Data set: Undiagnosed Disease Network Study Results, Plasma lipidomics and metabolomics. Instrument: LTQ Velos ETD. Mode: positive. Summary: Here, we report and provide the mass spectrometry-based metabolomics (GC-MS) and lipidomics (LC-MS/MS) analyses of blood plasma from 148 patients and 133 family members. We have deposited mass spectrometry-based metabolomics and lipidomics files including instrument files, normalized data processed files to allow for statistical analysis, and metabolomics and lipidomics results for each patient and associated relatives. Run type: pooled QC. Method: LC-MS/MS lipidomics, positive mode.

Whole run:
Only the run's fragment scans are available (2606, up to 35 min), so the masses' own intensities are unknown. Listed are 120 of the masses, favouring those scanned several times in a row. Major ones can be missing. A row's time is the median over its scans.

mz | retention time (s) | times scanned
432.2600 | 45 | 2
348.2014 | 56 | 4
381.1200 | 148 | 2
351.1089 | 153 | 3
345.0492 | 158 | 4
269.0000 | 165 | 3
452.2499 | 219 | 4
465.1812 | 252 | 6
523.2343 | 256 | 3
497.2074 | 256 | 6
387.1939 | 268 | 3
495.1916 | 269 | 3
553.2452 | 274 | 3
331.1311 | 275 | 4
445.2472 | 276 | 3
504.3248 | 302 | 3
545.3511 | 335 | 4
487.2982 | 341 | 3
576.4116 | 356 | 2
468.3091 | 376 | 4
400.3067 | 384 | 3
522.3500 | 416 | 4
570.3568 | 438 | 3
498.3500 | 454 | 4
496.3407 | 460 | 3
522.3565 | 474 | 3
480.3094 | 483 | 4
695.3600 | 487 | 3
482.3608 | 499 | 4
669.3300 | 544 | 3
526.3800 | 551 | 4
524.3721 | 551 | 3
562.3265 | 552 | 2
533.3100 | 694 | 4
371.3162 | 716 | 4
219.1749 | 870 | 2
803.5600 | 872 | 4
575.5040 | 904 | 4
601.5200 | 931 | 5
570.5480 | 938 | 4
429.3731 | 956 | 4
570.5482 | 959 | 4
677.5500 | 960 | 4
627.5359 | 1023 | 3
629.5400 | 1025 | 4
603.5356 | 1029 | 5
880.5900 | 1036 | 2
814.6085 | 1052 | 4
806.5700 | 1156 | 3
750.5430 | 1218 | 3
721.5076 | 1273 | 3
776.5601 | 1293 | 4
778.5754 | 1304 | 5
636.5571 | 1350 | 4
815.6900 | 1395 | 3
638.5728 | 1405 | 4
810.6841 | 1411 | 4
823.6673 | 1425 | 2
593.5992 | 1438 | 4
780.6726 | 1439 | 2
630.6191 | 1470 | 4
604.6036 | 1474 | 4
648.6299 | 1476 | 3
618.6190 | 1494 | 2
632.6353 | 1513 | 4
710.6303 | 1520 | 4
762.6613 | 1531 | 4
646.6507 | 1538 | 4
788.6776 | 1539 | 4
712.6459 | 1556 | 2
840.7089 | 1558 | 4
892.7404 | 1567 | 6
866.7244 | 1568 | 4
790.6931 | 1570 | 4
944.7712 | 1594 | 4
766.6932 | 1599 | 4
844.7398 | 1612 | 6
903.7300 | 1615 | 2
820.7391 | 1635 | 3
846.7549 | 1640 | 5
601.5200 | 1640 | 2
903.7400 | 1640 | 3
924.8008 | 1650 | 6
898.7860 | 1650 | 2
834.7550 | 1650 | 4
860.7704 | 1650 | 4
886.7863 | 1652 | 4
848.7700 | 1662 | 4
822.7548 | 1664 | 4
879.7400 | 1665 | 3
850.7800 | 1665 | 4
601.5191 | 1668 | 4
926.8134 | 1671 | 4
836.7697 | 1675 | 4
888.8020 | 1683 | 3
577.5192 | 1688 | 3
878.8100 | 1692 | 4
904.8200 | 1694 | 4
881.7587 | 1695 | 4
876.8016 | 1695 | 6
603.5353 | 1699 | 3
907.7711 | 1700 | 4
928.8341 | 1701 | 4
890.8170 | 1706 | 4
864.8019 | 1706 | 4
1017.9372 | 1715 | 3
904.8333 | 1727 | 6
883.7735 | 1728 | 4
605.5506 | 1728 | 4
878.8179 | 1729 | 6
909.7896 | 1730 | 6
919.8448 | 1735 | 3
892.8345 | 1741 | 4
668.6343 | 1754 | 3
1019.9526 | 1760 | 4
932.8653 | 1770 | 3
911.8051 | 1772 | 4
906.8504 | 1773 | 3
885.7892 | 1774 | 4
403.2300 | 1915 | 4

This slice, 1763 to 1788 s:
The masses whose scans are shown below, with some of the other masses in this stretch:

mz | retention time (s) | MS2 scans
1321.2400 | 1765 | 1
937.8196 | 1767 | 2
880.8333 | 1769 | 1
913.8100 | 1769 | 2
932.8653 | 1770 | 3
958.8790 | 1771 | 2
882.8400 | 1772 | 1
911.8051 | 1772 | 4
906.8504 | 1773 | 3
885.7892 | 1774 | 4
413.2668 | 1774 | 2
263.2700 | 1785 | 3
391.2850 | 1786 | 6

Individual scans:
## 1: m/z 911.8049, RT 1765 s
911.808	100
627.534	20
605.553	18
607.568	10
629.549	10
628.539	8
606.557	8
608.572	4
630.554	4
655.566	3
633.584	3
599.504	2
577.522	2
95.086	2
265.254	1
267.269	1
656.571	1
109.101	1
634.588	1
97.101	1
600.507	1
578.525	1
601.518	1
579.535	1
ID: C57H108NaO6+; most likely C57H108O6 as [M+Na]+. No structure assigned. (p = 0.87) Likely class: Glycerolipids.

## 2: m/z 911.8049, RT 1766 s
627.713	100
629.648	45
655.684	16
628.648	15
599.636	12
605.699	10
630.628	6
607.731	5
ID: Composition C57H108NaO6+; not identified further. This scan alone may not settle the call.

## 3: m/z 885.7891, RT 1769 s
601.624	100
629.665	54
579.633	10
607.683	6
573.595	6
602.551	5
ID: Composition C55H106NaO6+; not identified further. This scan alone may not settle the call.

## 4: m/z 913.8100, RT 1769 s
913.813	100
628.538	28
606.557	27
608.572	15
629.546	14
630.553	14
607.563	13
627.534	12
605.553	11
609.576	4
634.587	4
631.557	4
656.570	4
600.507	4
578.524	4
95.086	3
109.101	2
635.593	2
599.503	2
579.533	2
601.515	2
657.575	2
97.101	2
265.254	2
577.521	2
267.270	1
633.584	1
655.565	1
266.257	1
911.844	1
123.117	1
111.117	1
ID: Best ion formula, uncertain: C57H108NaO6+. The selected precursor is its M+2 isotope peak. (p = 0.86)

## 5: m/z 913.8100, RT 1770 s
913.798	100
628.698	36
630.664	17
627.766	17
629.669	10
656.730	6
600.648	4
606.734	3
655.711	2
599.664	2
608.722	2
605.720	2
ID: Best ion formula, uncertain: C57H108NaO6+. The selected precursor is its M+2 isotope peak.

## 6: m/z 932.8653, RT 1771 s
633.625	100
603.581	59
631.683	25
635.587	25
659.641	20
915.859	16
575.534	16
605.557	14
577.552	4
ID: Composition C59H114NO6+; not identified further. This scan alone may not settle the call.

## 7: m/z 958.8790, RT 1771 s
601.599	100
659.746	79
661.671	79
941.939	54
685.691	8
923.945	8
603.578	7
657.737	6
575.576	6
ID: Best ion formula, uncertain: C61H116NO6+.

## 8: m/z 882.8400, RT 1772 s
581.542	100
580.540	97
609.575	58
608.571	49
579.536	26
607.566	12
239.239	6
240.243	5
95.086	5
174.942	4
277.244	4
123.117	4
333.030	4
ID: Composition C55H110NO6+; not identified further. The selected precursor is its M+2 isotope peak.

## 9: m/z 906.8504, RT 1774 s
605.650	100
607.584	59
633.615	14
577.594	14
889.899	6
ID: Comes out with scan 1, and together they fit one molecule, C57H108O6, as [M+Na]+ there and [M+NH4]+ here. So this ion is probably C57H112NO6+.

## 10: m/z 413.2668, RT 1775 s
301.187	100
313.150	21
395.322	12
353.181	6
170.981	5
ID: Best ion formula, uncertain: C24H38NaO4+. This scan alone may not settle the call.

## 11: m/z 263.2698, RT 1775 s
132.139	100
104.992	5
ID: Best ion formula, uncertain: C14H35N2O2+. (p = 0.74)

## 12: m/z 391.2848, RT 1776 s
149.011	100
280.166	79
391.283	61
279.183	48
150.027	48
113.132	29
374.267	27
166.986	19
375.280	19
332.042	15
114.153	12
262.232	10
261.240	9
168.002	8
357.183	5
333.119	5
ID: Best ion formula, uncertain: C24H39O4+. This scan alone may not settle the call. Much of the strong signal is not assigned to this ion.

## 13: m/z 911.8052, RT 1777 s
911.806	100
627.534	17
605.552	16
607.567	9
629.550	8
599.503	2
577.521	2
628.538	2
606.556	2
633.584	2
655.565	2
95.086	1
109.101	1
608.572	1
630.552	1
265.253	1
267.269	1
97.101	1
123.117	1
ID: C57H108NaO6+; most likely C57H108O6 as [M+Na]+. No structure assigned. (p = 0.87)

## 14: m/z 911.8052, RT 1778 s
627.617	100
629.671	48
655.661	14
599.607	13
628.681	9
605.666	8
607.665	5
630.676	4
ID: Composition C57H108NaO6+; not identified further. This scan alone may not settle the call.

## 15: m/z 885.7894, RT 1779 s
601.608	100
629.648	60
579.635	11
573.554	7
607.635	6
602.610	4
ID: Composition C55H106NaO6+; not identified further. This scan alone may not settle the call.

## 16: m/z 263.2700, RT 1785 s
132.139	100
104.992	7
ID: Best ion formula, uncertain: C14H35N2O2+. (p = 0.74)

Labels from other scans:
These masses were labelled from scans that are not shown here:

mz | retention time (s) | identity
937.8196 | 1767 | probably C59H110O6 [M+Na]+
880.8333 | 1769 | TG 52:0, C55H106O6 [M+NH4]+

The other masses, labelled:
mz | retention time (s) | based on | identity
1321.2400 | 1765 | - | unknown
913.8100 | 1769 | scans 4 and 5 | perhaps an isotope peak of C57H108NaO6+
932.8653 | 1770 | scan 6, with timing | probably [M+NH4]+ of the molecule that gives 937.8196 (C59H110O6)
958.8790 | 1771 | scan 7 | tentatively C61H116NO6+
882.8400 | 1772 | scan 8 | perhaps an isotope peak of C55H110NO6+
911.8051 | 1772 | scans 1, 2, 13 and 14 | probably C57H108O6 [M+Na]+
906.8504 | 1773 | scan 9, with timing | probably [M+NH4]+ of the molecule that gives 911.8051 (C57H108O6)
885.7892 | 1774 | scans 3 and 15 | probably C55H106NaO6+
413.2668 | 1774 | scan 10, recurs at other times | tentatively C24H38NaO4+ (perhaps background, or a peak's tail)
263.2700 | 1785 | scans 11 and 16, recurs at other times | tentatively C14H35N2O2+ (perhaps background, or a peak's tail)
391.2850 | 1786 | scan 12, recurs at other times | tentatively C24H39O4+ (the spectrum may be mixed) (perhaps background, or a peak's tail)

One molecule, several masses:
- At 1767 s, 2 masses probably come from one molecule, C59H110O6: 937.8196 [M+Na]+ and 932.8653 [M+NH4]+.
- At 1772 s, 2 masses probably come from one molecule, C57H108O6: 911.8051 [M+Na]+ and 906.8504 [M+NH4]+.